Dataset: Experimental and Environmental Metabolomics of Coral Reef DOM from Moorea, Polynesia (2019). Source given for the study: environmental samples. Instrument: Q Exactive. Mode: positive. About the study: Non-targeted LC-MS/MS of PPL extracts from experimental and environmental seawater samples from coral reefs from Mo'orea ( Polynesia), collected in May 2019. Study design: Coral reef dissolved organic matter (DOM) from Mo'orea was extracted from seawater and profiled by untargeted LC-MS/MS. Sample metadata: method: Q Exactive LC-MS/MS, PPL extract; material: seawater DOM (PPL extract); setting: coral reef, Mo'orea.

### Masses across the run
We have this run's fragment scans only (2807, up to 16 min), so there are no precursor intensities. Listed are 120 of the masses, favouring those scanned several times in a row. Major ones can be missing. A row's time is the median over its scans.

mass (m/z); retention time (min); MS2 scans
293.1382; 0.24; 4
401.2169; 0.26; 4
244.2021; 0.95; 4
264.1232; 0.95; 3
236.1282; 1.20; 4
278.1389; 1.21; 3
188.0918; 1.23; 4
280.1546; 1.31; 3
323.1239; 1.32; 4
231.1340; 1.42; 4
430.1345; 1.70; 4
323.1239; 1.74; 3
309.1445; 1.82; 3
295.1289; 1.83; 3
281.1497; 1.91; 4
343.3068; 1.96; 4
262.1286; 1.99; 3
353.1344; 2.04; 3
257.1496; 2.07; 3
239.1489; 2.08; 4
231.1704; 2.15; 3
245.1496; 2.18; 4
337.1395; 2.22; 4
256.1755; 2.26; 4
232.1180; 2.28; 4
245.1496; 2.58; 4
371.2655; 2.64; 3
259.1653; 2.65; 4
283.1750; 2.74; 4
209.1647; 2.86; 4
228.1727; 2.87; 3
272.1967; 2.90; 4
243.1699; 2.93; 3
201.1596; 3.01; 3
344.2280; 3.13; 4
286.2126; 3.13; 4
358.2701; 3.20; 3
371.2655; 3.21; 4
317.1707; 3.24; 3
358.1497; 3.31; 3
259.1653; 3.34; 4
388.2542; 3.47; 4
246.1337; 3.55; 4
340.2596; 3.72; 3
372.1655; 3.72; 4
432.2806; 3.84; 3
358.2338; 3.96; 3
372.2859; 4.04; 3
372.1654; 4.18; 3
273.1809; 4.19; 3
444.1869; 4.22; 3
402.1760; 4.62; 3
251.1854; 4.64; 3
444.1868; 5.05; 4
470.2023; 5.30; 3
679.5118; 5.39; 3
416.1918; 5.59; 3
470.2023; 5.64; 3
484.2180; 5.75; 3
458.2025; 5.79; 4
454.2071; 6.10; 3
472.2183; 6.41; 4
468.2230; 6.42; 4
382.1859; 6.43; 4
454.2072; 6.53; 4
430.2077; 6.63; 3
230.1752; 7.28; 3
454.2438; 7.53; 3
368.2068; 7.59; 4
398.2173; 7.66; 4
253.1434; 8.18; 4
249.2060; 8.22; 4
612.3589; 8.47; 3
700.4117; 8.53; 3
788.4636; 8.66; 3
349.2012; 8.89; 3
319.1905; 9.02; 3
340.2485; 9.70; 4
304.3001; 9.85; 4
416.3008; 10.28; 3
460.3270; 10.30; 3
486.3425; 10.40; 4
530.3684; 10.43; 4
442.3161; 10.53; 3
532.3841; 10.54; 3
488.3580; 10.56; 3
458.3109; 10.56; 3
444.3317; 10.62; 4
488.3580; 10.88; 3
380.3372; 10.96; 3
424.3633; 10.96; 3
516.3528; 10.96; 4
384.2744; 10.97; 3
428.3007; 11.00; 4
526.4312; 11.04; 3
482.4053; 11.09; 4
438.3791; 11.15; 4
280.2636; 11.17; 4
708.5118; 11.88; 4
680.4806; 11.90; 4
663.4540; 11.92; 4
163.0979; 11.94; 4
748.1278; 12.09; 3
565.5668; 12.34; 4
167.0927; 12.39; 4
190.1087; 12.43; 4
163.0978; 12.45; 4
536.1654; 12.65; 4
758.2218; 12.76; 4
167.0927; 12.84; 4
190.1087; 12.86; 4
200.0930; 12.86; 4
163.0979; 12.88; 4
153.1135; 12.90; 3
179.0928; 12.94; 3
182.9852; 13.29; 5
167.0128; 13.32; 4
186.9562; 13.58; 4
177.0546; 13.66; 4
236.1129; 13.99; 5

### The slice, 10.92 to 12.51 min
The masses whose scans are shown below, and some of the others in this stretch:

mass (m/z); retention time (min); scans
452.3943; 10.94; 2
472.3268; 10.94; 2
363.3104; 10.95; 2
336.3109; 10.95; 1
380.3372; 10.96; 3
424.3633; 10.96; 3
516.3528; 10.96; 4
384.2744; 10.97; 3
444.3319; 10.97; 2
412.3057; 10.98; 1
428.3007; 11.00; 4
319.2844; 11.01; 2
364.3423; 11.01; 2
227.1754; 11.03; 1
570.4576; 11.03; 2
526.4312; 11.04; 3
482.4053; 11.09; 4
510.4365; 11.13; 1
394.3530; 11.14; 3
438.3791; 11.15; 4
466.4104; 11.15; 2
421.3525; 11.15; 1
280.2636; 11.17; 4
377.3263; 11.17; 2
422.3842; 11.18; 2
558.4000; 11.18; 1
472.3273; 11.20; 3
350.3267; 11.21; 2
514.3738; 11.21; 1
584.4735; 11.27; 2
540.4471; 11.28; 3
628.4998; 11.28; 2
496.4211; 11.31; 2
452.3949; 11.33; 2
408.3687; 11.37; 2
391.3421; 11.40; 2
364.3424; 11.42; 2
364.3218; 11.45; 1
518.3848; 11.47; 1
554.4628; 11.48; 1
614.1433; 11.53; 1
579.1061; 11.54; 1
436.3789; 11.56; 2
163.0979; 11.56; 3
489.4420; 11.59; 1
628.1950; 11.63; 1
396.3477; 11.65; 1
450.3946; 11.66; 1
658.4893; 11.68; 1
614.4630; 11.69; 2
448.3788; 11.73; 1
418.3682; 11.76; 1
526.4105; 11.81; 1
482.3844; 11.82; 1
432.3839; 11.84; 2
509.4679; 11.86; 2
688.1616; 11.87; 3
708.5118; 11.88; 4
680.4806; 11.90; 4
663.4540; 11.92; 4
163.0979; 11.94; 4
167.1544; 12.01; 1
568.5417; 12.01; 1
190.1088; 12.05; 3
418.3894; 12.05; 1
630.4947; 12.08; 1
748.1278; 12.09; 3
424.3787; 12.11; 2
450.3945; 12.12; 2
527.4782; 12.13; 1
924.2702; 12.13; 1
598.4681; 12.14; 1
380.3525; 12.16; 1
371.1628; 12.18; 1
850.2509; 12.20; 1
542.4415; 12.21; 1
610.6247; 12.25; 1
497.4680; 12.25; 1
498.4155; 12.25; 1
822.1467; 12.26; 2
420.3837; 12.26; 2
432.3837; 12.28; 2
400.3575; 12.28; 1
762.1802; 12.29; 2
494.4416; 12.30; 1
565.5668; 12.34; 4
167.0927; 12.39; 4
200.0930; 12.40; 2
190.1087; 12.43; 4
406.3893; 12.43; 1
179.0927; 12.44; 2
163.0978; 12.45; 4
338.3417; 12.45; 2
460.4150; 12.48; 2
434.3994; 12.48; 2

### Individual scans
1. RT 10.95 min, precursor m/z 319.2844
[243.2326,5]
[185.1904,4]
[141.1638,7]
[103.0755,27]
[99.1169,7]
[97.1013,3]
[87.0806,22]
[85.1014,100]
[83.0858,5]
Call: Ion formula C18H39O4+; adduct and structure open. Class: Organooxygen compounds.
Peak formulas, by exact mass: 243.2326: C15H31O2+ | 185.1904: C12H25O+ | 141.1638: C10H21+ | 103.0755: C5H11O2+ | 99.1169: C7H15+ | 87.0806: C5H11O+ | 85.1014: C6H13+ | 83.0858: C6H11+

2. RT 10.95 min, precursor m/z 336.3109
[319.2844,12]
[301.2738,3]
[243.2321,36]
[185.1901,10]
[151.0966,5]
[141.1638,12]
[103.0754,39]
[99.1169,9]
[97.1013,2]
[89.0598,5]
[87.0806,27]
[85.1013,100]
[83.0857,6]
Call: Tentatively Triethylene Glycol Monododecyl Ether, CCCCCCCCCCCCOCCOCCOCCO or a related isomer (C18H38O4, [M+NH4]+). Class: Organooxygen compounds.
Peak formulas, by exact mass: 319.2844: C18H39O4+ | 243.2321: C15H31O2+ | 151.0966: C6H15O4+ | 141.1638: C10H21+ | 103.0754: C5H11O2+ | 99.1169: C7H15+ | 87.0806: C5H11O+ | 85.1013: C6H13+ | 83.0857: C6H11+

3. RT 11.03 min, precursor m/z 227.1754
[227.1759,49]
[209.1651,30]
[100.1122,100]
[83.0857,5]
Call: Ion formula C12H23N2O2+; adduct and structure open.
Peak formulas, by exact mass: 227.1759: precursor | 209.1651: C12H21N2O+ | 100.1122: C6H14N+ | 83.0857: C6H11+

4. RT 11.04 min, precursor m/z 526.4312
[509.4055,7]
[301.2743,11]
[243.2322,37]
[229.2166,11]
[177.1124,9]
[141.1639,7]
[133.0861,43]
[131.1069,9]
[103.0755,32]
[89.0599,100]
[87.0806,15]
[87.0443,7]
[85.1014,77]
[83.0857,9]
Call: Likely formula C27H56O8 ([M+NH4]+, ion C27H60NO8+). Class: Organooxygen compounds.
Peak formulas, by exact mass: 509.4055: C27H57O8+ | 243.2322: C15H31O2+ | 229.2166: C14H29O2+ | 141.1639: C10H21+ | 131.1069: C7H15O2+ | 103.0755: C5H11O2+ | 87.0806: C5H11O+ | 87.0443: C4H7O2+ | 85.1014: C6H13+ | 83.0857: C6H11+
Possible structures for C27H56O8 [M+NH4]+ (probability): 12% CCCCCCCCCCOCCOCCOCCOCCOCCOCCOCCOC(C)C | 88% something else

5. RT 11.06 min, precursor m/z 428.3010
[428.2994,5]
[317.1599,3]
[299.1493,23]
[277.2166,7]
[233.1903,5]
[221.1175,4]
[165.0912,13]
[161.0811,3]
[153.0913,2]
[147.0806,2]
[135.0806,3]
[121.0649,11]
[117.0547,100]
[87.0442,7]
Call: Likely formula C23H38O6 ([M+NH4]+, ion C23H42NO6+). Class: Benzene and substituted derivatives.
Peak formulas, by exact mass: 428.2994: precursor | 299.1493: C15H23O6+ | 277.2166: C18H29O2+ | 233.1903: C16H25O+ | 221.1175: C13H17O3+ | 165.0912: C10H13O2+ | 121.0649: C8H9O+ | 117.0547: C5H9O3+ | 87.0442: C4H7O2+
Possible structures for C23H38O6 [M+NH4]+ (probability): 20% COC(=O)COCCOCCOCCOc1ccc(C(C)(C)CC(C)(C)C)cc1 (in silico) | 4% CCCCCCCCc1ccc(OCCOCCOCCOCC(=O)OC)cc1 | 76% something else

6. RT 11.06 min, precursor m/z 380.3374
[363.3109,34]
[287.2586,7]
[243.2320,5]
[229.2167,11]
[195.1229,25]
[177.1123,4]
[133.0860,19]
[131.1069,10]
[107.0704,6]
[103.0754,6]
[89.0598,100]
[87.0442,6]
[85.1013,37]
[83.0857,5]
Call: 3,6,9,12-Tetraoxatetracosan-1-ol, CCCCCCCCCCCCOCCOCCOCCOCCO or a close isomer (C20H42O5, [M+NH4]+). Class: Organooxygen compounds.
Peak formulas, by exact mass: 363.3109: C20H43O5+ | 287.2586: C17H35O3+ | 195.1229: C8H19O5+ | 131.1069: C7H15O2+ | 107.0704: C4H11O3+ | 103.0754: C5H11O2+ | 87.0442: C4H7O2+ | 85.1013: C6H13+ | 83.0857: C6H11+
Possible structures for C20H42O5 [M+NH4]+ (probability): 32% 3,6,9,12-Tetraoxatetracosan-1-ol, CCCCCCCCCCCCOCCOCCOCCOCCO | 7% CCCCCCCCCCOCCOCCOCC(C)OCC(C)O (in silico) | 61% something else

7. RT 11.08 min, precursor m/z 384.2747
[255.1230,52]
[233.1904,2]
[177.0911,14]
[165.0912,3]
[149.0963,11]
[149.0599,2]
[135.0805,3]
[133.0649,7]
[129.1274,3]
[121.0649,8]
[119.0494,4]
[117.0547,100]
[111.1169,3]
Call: Ion formula C21H38NO5+; adduct and structure open. Class: Benzene and substituted derivatives.
Peak formulas, by exact mass: 255.1230: C13H19O5+ | 177.0911: C11H13O2+ | 149.0963: C10H13O+ | 133.0649: C9H9O+ | 121.0649: C8H9O+ | 117.0547: C5H9O3+

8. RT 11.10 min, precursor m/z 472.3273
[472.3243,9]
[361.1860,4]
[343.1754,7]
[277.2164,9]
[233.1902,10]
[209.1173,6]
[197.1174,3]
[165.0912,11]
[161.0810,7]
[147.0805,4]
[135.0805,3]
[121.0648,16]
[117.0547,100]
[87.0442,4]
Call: Likely formula C25H42O7 ([M+NH4]+, ion C25H46NO7+). Class: Benzene and substituted derivatives.
Peak formulas, by exact mass: 472.3243: precursor | 343.1754: C17H27O7+ | 277.2164: C18H29O2+ | 233.1902: C16H25O+ | 209.1173: C12H17O3+ | 165.0912: C10H13O2+ | 161.0810: C7H13O4+ | 147.0805: C10H11O+ | 121.0648: C8H9O+ | 117.0547: C5H9O3+
Possible structures for C25H42O7 [M+NH4]+ (probability): 21% COC(=O)COCCOCCOCCOCCOc1ccc(C(C)(C)CC(C)(C)C)cc1 (in silico) | 4% CCCCCCCCc1ccc(OCCOCCOCCOCCOCC(=O)OC)cc1 | 75% something else

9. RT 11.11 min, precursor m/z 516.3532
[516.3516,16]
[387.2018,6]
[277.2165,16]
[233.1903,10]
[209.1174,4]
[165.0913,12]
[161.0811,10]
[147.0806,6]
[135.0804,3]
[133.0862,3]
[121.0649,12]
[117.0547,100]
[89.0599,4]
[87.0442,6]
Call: Likely formula C27H46O8 ([M+NH4]+, ion C27H50NO8+). Class: Benzene and substituted derivatives.
Peak formulas, by exact mass: 516.3516: precursor | 387.2018: C19H31O8+ | 277.2165: C18H29O2+ | 233.1903: C16H25O+ | 209.1174: C12H17O3+ | 165.0913: C10H13O2+ | 161.0811: C7H13O4+ | 147.0806: C10H11O+ | 121.0649: C8H9O+ | 117.0547: C5H9O3+ | 87.0442: C4H7O2+
Possible structures for C27H46O8 [M+NH4]+ (probability): 23% COC(=O)COCCOCCOCCOCCOCCOc1ccc(C(C)(C)CC(C)(C)C)cc1 (in silico) | 77% something else

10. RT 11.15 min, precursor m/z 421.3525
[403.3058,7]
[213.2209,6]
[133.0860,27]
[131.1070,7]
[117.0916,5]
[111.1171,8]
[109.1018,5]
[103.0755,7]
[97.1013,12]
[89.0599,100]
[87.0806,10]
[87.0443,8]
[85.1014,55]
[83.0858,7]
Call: Ion formula C23H49O6+; adduct and structure open. Class: Organooxygen compounds.
Peak formulas, by exact mass: 213.2209: C14H29O+ | 131.1070: C7H15O2+ | 117.0916: C6H13O2+ | 111.1171: C8H15+ | 109.1018: C8H13+ | 103.0755: C5H11O2+ | 97.1013: C7H13+ | 87.0806: C5H11O+ | 87.0443: C4H7O2+ | 85.1014: C6H13+ | 83.0858: C6H11+

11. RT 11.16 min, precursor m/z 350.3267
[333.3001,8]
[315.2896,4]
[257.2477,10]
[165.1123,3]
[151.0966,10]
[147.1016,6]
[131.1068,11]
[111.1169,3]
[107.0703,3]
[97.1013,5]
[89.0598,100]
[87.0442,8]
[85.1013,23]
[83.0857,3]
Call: Likely formula C19H40O4 ([M+NH4]+, ion C19H44NO4+). Class: Organooxygen compounds.
Peak formulas, by exact mass: 333.3001: C19H41O4+ | 315.2896: C19H39O3+ | 257.2477: C16H33O2+ | 151.0966: C6H15O4+ | 147.1016: C7H15O3+ | 131.1068: C7H15O2+ | 97.1013: C7H13+ | 87.0442: C4H7O2+ | 85.1013: C6H13+
Possible structures for C19H40O4 [M+NH4]+ (probability): 46% 2-[2-(2-tridecoxyethoxy)ethoxy]ethanol, CCCCCCCCCCCCCOCCOCCOCCO | 5% 2-[2-[2-(11-methyldodecoxy)ethoxy]ethoxy]ethanol, CC(C)CCCCCCCCCCOCCOCCOCCO | 3% CCCCCCCCCCCCOCCCOCCOCCO (in silico) | 46% something else

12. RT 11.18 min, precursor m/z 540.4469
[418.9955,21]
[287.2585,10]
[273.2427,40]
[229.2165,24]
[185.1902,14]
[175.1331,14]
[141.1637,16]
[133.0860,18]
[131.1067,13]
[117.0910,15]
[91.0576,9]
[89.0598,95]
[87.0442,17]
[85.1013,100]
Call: Likely formula C28H58O8 ([M+NH4]+, ion C28H62NO8+). Class: Organooxygen compounds.
Peak formulas, by exact mass: 287.2585: C17H35O3+ | 273.2427: C16H33O3+ | 229.2165: C14H29O2+ | 185.1902: C12H25O+ | 175.1331: C9H19O3+ | 141.1637: C10H21+ | 131.1067: C7H15O2+ | 117.0910: C6H13O2+ | 87.0442: C4H7O2+ | 85.1013: C6H13+

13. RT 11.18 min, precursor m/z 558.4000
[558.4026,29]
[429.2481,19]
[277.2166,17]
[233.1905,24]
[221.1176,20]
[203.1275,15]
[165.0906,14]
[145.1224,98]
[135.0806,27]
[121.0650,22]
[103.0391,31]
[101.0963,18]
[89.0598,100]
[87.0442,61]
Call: Likely formula C30H52O8 ([M+NH4]+, ion C30H56NO8+).
Peak formulas, by exact mass: 558.4026: precursor | 429.2481: C22H37O8+ | 277.2166: C18H29O2+ | 233.1905: C16H25O+ | 221.1176: C13H17O3+ | 203.1275: C10H19O4+ | 165.0906: C10H13O2+ | 145.1224: C8H17O2+ | 135.0806: C9H11O+ | 121.0650: C8H9O+ | 103.0391: C4H7O3+ | 101.0963: C6H13O+ | 87.0442: C4H7O2+

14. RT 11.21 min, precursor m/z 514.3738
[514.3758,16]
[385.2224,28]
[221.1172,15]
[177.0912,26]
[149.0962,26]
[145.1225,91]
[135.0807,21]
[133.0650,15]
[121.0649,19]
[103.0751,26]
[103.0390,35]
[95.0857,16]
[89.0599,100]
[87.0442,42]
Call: Likely formula C28H48O7 ([M+NH4]+, ion C28H52NO7+).
Peak formulas, by exact mass: 514.3758: precursor | 385.2224: C20H33O7+ | 221.1172: C13H17O3+ | 177.0912: C11H13O2+ | 149.0962: C10H13O+ | 145.1225: C8H17O2+ | 135.0807: C9H11O+ | 133.0650: C9H9O+ | 121.0649: C8H9O+ | 103.0751: C5H11O2+ | 103.0390: C4H7O3+ | 95.0857: C7H11+ | 87.0442: C4H7O2+

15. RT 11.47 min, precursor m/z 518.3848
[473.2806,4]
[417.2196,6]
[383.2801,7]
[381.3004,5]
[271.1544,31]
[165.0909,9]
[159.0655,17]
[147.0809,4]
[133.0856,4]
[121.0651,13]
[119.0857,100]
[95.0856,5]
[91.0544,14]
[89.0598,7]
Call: Tentative composition C31H52NO5+.
Peak formulas, by exact mass: 383.2801: C22H39O5+ | 381.3004: C23H41O4+ | 271.1544: C14H23O5+ | 165.0909: C10H13O2+ | 159.0655: C7H11O4+ | 121.0651: C8H9O+ | 119.0857: C9H11+ | 95.0856: C7H11+ | 91.0544: C7H7+

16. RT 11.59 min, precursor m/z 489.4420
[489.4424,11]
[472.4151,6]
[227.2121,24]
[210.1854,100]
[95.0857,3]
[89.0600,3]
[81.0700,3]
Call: Likely formula C31H56N2O2 ([M+H]+, ion C31H57N2O2+).
Peak formulas, by exact mass: 489.4424: precursor | 472.4151: C31H54NO2+ | 227.2121: C13H27N2O+ | 210.1854: C13H24NO+

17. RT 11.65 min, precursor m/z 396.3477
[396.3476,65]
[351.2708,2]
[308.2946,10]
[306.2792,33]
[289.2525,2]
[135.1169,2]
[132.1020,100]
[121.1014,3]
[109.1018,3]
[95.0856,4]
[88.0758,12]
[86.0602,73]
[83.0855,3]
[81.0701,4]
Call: Ion formula C24H46NO3+; adduct and structure open. Class: Carboxylic acids and derivatives.
Peak formulas, by exact mass: 396.3476: precursor | 308.2946: C20H38NO+ | 306.2792: C20H36NO+ | 132.1020: C6H14NO2+ | 95.0856: C7H11+ | 88.0758: C4H10NO+ | 86.0602: C4H8NO+ | 81.0701: C6H9+

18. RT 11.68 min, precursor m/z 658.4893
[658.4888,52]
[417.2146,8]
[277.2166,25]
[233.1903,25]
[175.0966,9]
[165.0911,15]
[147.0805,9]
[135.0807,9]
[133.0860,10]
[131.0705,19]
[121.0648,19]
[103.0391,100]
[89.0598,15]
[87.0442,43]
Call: Tentative formulas, best first: C36H68NO9+, score 0.77. Under C36H68NO9+: assigned product ions: 277.2166 C18H29O2+, 233.1903 C16H25O+, 175.0966 C8H15O4+, 165.0911 C10H13O2+, 147.0805 C10H11O+, 135.0807 C9H11O+, 131.0705 C6H11O3+, 121.0648 C8H9O+, 103.0391 C4H7O3+, 87.0442 C4H7O2+. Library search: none.

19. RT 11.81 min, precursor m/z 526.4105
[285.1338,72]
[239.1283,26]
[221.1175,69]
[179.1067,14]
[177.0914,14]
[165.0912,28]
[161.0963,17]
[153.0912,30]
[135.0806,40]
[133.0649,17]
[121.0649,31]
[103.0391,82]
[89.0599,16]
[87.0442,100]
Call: Tentative composition C30H56NO6+.
Peak formulas, by exact mass: 285.1338: C14H21O6+ | 239.1283: C13H19O4+ | 221.1175: C13H17O3+ | 179.1067: C11H15O2+ | 177.0914: C11H13O2+ | 165.0912: C10H13O2+ | 161.0963: C11H13O+ | 153.0912: C9H13O2+ | 135.0806: C9H11O+ | 133.0649: C9H9O+ | 121.0649: C8H9O+ | 103.0391: C4H7O3+ | 87.0442: C4H7O2+

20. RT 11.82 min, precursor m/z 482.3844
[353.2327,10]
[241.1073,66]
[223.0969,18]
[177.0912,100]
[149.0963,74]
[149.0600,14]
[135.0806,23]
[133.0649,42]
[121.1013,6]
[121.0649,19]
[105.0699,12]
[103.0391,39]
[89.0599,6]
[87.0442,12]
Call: Tentative composition C28H52NO5+.
Peak formulas, by exact mass: 353.2327: C20H33O5+ | 241.1073: C12H17O5+ | 223.0969: C12H15O4+ | 177.0912: C11H13O2+ | 149.0963: C10H13O+ | 149.0600: C9H9O2+ | 135.0806: C9H11O+ | 133.0649: C9H9O+ | 121.1013: C9H13+ | 121.0649: C8H9O+ | 105.0699: C8H9+ | 103.0391: C4H7O3+ | 87.0442: C4H7O2+

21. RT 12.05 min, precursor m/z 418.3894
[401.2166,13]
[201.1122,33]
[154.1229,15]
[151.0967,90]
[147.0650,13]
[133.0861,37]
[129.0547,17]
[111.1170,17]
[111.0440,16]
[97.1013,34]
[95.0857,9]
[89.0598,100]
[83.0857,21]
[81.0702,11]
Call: Likely formula C24H48O4 ([M+NH4]+, ion C24H52NO4+). Class: Organooxygen compounds.
Peak formulas, by exact mass: 154.1229: C9H16NO+ | 151.0967: C6H15O4+ | 147.0650: C6H11O4+ | 129.0547: C6H9O3+ | 111.1170: C8H15+ | 111.0440: C6H7O2+ | 97.1013: C7H13+ | 95.0857: C7H11+ | 83.0857: C6H11+ | 81.0702: C6H9+
Possible structures for C24H48O4 [M+NH4]+ (probability): 44% 2-[2-[2-[(Z)-octadec-9-enoxy]ethoxy]ethoxy]ethanol, CCCCCCCCC=CCCCCCCCCOCCOCCOCCO | 56% something else

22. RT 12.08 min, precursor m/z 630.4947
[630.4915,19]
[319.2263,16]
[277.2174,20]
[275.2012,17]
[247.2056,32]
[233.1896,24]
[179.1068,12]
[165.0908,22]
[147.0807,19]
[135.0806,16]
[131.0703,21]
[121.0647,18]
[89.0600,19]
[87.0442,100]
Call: Tentative formulas, best first: C35H68NO8+, score 0.78. Under C35H68NO8+: fragment formulas: 319.2263 C20H31O3+, 277.2174 C18H29O2+, 275.2012 C18H27O2+, 247.2056 C17H27O+, 233.1896 C16H25O+, 179.1068 C11H15O2+, 165.0908 C10H13O2+, 147.0807 C10H11O+, 135.0806 C9H11O+, 131.0703 C6H11O3+, 121.0647 C8H9O+, 87.0442 C4H7O2+. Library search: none.

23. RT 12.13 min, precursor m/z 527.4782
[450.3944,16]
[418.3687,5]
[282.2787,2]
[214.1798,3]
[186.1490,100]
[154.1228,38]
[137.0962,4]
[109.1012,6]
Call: Tentative composition C31H63N2O4+.
Peak formulas, by exact mass: 450.3944: C28H52NO3+ | 186.1490: C10H20NO2+ | 154.1228: C9H16NO+ | 137.0962: C9H13O+ | 109.1012: C8H13+

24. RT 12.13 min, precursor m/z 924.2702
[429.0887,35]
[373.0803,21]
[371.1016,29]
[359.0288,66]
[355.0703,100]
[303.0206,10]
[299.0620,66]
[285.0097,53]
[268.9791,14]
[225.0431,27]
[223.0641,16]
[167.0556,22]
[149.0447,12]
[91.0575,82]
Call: Reads as siloxane background ion.

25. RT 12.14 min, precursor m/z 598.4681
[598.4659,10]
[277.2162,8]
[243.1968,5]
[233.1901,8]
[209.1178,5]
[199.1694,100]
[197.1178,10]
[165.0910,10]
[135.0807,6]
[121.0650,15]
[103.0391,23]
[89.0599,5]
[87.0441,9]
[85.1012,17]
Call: Likely formula C34H60O7 ([M+NH4]+, ion C34H64NO7+).
Peak formulas, by exact mass: 598.4659: precursor | 277.2162: C18H29O2+ | 233.1901: C16H25O+ | 209.1178: C12H17O3+ | 199.1694: C12H23O2+ | 197.1178: C11H17O3+ | 165.0910: C10H13O2+ | 135.0807: C9H11O+ | 121.0650: C8H9O+ | 103.0391: C4H7O3+ | 87.0441: C4H7O2+ | 85.1012: C6H13+

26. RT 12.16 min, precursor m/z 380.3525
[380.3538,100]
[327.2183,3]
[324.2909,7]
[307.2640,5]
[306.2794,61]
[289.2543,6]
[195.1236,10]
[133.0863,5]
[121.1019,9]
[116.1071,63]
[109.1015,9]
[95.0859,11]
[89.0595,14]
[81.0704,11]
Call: Tentative composition C24H46NO2+.
Peak formulas, by exact mass: 380.3538: precursor | 324.2909: C20H38NO2+ | 307.2640: C20H35O2+ | 306.2794: C20H36NO+ | 121.1019: C9H13+ | 116.1071: C6H14NO+ | 109.1015: C8H13+ | 95.0859: C7H11+ | 81.0704: C6H9+

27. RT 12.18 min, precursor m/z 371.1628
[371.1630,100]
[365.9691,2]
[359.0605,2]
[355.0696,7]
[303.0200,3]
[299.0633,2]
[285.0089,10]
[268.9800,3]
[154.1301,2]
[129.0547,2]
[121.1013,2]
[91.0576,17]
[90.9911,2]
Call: Reads as siloxane background ion.

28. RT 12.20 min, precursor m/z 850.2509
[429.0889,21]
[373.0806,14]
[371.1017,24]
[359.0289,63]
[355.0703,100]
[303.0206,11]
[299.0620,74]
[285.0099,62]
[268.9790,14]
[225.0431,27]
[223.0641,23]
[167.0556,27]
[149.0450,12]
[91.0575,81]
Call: Reads as siloxane background ion.

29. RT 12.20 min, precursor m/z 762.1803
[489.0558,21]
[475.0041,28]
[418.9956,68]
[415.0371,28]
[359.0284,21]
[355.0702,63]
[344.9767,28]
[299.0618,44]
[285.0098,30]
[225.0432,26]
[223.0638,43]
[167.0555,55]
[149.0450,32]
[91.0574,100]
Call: Reads as siloxane background ion.

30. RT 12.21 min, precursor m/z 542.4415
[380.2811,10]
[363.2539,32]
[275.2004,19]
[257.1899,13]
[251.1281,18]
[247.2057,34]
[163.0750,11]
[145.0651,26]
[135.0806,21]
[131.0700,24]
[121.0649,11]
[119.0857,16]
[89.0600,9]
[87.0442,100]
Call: Tentative composition C31H60NO6+.
Peak formulas, by exact mass: 275.2004: C18H27O2+ | 257.1899: C18H25O+ | 251.1281: C14H19O4+ | 247.2057: C17H27O+ | 163.0750: C10H11O2+ | 145.0651: C10H9O+ | 135.0806: C9H11O+ | 131.0700: C6H11O3+ | 121.0649: C8H9O+ | 119.0857: C9H11+ | 87.0442: C4H7O2+

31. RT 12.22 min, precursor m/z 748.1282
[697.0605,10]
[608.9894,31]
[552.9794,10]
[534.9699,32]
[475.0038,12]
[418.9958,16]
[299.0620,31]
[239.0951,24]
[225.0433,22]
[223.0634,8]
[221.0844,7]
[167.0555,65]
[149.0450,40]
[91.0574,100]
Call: Reads as siloxane background ion.

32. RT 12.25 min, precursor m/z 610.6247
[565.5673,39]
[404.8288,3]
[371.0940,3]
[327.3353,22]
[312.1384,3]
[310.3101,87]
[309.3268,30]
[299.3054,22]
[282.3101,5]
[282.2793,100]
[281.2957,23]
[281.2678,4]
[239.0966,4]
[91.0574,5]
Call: Tentative composition C38H80N3O2+. This ion alone may not settle the call.
Peak formulas, by exact mass: 565.5673: C36H73N2O2+ | 310.3101: C20H40NO+ | 309.3268: C20H41N2+ | 299.3054: C18H39N2O+ | 282.2793: C18H36NO+ | 281.2957: C18H37N2+

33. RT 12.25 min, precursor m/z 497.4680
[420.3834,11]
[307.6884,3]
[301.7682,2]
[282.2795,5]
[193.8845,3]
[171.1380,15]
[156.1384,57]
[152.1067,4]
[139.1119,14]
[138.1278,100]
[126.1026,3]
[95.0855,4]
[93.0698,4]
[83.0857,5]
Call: C30H61N2O3+ fits the precursor's mass; [M+H]+ of C30H60N2O3. Structure not assigned.
Peak formulas, by exact mass: 420.3834: C27H50NO2+ | 282.2795: C18H36NO+ | 171.1380: C10H19O2+ | 156.1384: C9H18NO+ | 139.1119: C9H15O+ | 138.1278: C9H16N+ | 95.0855: C7H11+ | 83.0857: C6H11+

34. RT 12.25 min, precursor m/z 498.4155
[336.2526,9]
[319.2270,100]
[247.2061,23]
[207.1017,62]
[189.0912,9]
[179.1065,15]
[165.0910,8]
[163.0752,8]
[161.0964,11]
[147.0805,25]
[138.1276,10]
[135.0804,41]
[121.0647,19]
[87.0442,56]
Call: Likely formula C29H52O5 ([M+NH4]+, ion C29H56NO5+). A better scan would help confirm this.
Peak formulas, by exact mass: 247.2061: C17H27O+ | 207.1017: C12H15O3+ | 189.0912: C12H13O2+ | 179.1065: C11H15O2+ | 165.0910: C10H13O2+ | 163.0752: C10H11O2+ | 161.0964: C11H13O+ | 147.0805: C10H11O+ | 135.0804: C9H11O+ | 121.0647: C8H9O+ | 87.0442: C4H7O2+

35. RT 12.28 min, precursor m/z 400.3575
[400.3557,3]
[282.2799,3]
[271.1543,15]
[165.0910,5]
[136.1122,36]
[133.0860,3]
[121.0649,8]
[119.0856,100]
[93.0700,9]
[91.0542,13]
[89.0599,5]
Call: Ion formula C27H46NO+; adduct and structure open.
Peak formulas, by exact mass: 400.3557: precursor | 136.1122: C9H14N+ | 121.0649: C8H9O+ | 119.0856: C9H11+ | 93.0700: C7H9+ | 91.0542: C7H7+

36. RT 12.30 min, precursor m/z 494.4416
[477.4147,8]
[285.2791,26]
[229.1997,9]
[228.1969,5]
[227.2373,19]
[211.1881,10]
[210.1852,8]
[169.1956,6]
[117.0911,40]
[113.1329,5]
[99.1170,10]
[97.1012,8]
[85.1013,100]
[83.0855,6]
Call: Likely formula C27H56O6 ([M+NH4]+, ion C27H60NO6+). Class: Organooxygen compounds.
Peak formulas, by exact mass: 477.4147: C27H57O6+ | 228.1969: C13H26NO2+ | 227.2373: C15H31O+ | 210.1852: C13H24NO+ | 169.1956: C12H25+ | 117.0911: C6H13O2+ | 113.1329: C8H17+ | 99.1170: C7H15+ | 97.1012: C7H13+ | 85.1013: C6H13+ | 83.0855: C6H11+
Possible structures for C27H56O6 [M+NH4]+ (probability): 20% CCCCCCCCCCCCOCC(C)OCC(C)OCC(C)OCC(C)OCC(C)O (in silico) | 7% CCCCCCCCCCCCOC(C)COC(C)COC(C)COC(C)COC(C)CO | 73% something else

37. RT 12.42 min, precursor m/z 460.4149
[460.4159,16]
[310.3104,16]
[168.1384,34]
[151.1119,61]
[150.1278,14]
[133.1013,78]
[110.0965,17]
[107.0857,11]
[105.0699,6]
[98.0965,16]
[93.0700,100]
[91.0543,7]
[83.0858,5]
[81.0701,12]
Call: Ion formula C30H54NO2+; adduct and structure open.
Peak formulas, by exact mass: 460.4159: precursor | 310.3104: C20H40NO+ | 168.1384: C10H18NO+ | 151.1119: C10H15O+ | 150.1278: C10H16N+ | 133.1013: C10H13+ | 110.0965: C7H12N+ | 107.0857: C8H11+ | 105.0699: C8H9+ | 98.0965: C6H12N+ | 93.0700: C7H9+ | 91.0543: C7H7+ | 83.0858: C6H11+ | 81.0701: C6H9+

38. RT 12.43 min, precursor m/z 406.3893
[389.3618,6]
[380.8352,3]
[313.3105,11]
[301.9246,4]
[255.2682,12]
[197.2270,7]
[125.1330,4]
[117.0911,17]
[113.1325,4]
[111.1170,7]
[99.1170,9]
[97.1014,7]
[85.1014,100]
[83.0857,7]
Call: Likely formula C23H48O4 ([M+NH4]+, ion C23H52NO4+).
Peak formulas, by exact mass: 389.3618: C23H49O4+ | 313.3105: C20H41O2+ | 197.2270: C14H29+ | 125.1330: C9H17+ | 117.0911: C6H13O2+ | 113.1325: C8H17+ | 111.1170: C8H15+ | 99.1170: C7H15+ | 97.1014: C7H13+ | 85.1014: C6H13+ | 83.0857: C6H11+
Possible structures for C23H48O4 [M+NH4]+ (probability): 23% CCCCCCCCCCCCCCOCC(C)OCC(C)OCC(C)O | 3% 2-[2-(2-tetradecoxypropoxy)propoxy]propan-1-ol, CCCCCCCCCCCCCCOC(C)COC(C)COC(C)CO | 74% something else

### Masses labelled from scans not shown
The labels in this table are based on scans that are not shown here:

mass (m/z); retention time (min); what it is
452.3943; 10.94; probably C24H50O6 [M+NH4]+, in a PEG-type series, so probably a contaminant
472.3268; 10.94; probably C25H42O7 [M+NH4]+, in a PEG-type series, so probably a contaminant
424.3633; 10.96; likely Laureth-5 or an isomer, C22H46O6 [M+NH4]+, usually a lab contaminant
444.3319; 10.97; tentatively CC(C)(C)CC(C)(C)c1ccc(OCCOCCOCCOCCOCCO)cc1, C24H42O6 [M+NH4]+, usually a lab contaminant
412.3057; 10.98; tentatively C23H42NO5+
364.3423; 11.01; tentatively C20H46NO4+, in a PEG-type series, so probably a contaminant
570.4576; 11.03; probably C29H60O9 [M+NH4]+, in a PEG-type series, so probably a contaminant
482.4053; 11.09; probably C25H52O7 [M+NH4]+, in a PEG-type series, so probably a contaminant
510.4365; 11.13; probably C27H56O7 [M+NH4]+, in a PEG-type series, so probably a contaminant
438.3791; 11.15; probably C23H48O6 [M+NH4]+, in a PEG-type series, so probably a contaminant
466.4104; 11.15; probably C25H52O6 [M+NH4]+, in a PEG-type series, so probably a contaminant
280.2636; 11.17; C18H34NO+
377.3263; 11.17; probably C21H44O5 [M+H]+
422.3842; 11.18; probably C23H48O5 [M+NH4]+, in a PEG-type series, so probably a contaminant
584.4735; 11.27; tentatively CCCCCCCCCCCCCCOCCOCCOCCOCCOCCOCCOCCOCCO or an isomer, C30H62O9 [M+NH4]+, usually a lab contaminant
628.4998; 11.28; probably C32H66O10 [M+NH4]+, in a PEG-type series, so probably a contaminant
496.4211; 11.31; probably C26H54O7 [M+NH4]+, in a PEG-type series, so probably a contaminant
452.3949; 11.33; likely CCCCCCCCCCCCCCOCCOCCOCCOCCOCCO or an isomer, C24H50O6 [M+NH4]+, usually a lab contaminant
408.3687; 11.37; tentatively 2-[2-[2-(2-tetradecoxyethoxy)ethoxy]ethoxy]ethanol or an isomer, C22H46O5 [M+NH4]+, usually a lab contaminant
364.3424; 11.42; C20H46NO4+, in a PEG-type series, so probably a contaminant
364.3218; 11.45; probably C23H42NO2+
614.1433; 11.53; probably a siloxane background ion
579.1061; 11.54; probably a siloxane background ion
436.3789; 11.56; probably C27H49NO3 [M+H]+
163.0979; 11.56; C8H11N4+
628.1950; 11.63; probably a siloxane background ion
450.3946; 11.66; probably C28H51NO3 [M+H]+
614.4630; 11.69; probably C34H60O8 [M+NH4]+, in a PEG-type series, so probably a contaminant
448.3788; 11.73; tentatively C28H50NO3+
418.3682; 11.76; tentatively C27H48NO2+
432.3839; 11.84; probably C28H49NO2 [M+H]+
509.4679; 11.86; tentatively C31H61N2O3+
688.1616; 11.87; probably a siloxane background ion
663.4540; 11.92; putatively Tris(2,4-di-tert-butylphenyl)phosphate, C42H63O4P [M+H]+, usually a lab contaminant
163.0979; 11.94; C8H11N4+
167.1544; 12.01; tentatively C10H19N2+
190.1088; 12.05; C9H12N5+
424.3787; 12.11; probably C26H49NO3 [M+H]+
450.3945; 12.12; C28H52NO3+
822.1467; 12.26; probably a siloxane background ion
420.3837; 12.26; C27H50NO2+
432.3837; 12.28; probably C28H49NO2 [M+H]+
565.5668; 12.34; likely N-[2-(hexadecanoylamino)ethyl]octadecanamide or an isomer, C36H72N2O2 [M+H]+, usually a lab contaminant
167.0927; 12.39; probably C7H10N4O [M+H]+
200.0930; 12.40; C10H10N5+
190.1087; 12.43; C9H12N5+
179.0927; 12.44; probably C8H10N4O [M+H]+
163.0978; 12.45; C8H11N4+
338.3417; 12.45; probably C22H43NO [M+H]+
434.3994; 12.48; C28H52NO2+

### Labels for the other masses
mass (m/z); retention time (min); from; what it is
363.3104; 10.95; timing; probably [M+H]+ of the molecule that gives 380.3372 (3,6,9,12-Tetraoxatetracosan-1-ol or an isomer), usually a lab contaminant
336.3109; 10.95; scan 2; tentatively Triethylene Glycol Monododecyl Ether or an isomer, C18H38O4 [M+NH4]+, usually a lab contaminant
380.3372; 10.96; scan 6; 3,6,9,12-Tetraoxatetracosan-1-ol or an isomer, C20H42O5 [M+NH4]+, usually a lab contaminant
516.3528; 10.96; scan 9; probably C27H46O8 [M+NH4]+, in a PEG-type series, so probably a contaminant
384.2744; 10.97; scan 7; C21H38NO5+, in a PEG-type series, so probably a contaminant
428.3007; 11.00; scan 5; probably C23H38O6 [M+NH4]+, in a PEG-type series, so probably a contaminant
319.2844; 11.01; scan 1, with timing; probably [M+H]+ of the molecule that gives 336.3109 (tentatively Triethylene Glycol Monododecyl Ether or an isomer), usually a lab contaminant
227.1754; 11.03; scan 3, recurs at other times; C12H23N2O2+ (perhaps background, or a peak's tail)
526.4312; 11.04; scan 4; probably C27H56O8 [M+NH4]+, in a PEG-type series, so probably a contaminant
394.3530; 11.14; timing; probably [M+NH4]+ of the molecule that gives 377.3263 (C21H44O5)
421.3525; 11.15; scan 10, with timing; probably [M+H]+ of the molecule that gives 438.3791 (C23H48O6), in a PEG-type series, so probably a contaminant
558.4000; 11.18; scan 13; probably C30H52O8 [M+NH4]+
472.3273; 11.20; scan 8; probably C25H42O7 [M+NH4]+, in a PEG-type series, so probably a contaminant
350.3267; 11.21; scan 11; probably C19H40O4 [M+NH4]+, in a PEG-type series, so probably a contaminant
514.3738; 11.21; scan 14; probably C28H48O7 [M+NH4]+
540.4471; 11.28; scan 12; probably C28H58O8 [M+NH4]+, in a PEG-type series, so probably a contaminant
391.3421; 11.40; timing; probably [M+H]+ of the molecule that gives 408.3687 (C22H46O5), usually a lab contaminant
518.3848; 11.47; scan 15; tentatively C31H52NO5+
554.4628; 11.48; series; likely an ethoxylated polymer, in a series 44.026 Da apart in neutral mass
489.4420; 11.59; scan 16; probably C31H56N2O2 [M+H]+
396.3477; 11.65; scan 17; C24H46NO3+
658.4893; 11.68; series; likely an ethoxylated polymer, in a series 44.026 Da apart in neutral mass
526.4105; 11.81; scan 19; tentatively C30H56NO6+, in a PEG-type series, so probably a contaminant
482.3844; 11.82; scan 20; tentatively C28H52NO5+, in a PEG-type series, so probably a contaminant
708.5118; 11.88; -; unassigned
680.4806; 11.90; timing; probably [M+NH4]+ of the molecule that gives 663.4540 (putatively Tris(2,4-di-tert-butylphenyl)phosphate), usually a lab contaminant
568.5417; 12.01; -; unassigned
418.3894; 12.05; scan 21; probably C24H48O4 [M+NH4]+
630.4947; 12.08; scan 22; unassigned
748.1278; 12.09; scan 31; probably a siloxane background ion
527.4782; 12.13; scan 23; tentatively C31H63N2O4+
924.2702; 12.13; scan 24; probably a siloxane background ion
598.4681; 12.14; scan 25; probably C34H60O7 [M+NH4]+
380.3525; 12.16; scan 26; tentatively C24H46NO2+
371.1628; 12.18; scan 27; probably a siloxane background ion
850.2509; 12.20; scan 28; probably a siloxane background ion
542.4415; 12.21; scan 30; tentatively C31H60NO6+
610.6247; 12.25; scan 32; tentatively C38H80N3O2+
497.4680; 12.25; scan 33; probably C30H60N2O3 [M+H]+
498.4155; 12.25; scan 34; probably C29H52O5 [M+NH4]+
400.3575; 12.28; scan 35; C27H46NO+
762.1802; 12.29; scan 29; probably a siloxane background ion
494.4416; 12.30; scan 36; probably C27H56O6 [M+NH4]+
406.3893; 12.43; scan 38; probably C23H48O4 [M+NH4]+
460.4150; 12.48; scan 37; C30H54NO2+

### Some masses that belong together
- At 10.95 min, 2 masses probably come from one molecule, tentatively Triethylene Glycol Monododecyl Ether or an isomer (C18H38O4), usually a lab contaminant: 336.3109 [M+NH4]+ and 319.2844 [M+H]+.
- At 10.96 min, 2 masses probably come from one molecule, 3,6,9,12-Tetraoxatetracosan-1-ol or an isomer (C20H42O5), usually a lab contaminant: 380.3372 [M+NH4]+ and 363.3104 [M+H]+.
- At 11.15 min, 2 masses probably come from one molecule, C23H48O6, in a PEG-type series, so probably a contaminant: 438.3791 [M+NH4]+ and 421.3525 [M+H]+.
- At 11.17 min, 2 masses probably come from one molecule, C21H44O5: 377.3263 [M+H]+ and 394.3530 [M+NH4]+.
- At 11.37 min, 2 masses probably come from one molecule, tentatively 2-[2-[2-(2-tetradecoxyethoxy)ethoxy]ethoxy]ethanol or an isomer (C22H46O5), usually a lab contaminant: 408.3687 [M+NH4]+ and 391.3421 [M+H]+.
- At 11.92 min, 2 masses probably come from one molecule, putatively Tris(2,4-di-tert-butylphenyl)phosphate (C42H63O4P), usually a lab contaminant: 663.4540 [M+H]+ and 680.4806 [M+NH4]+.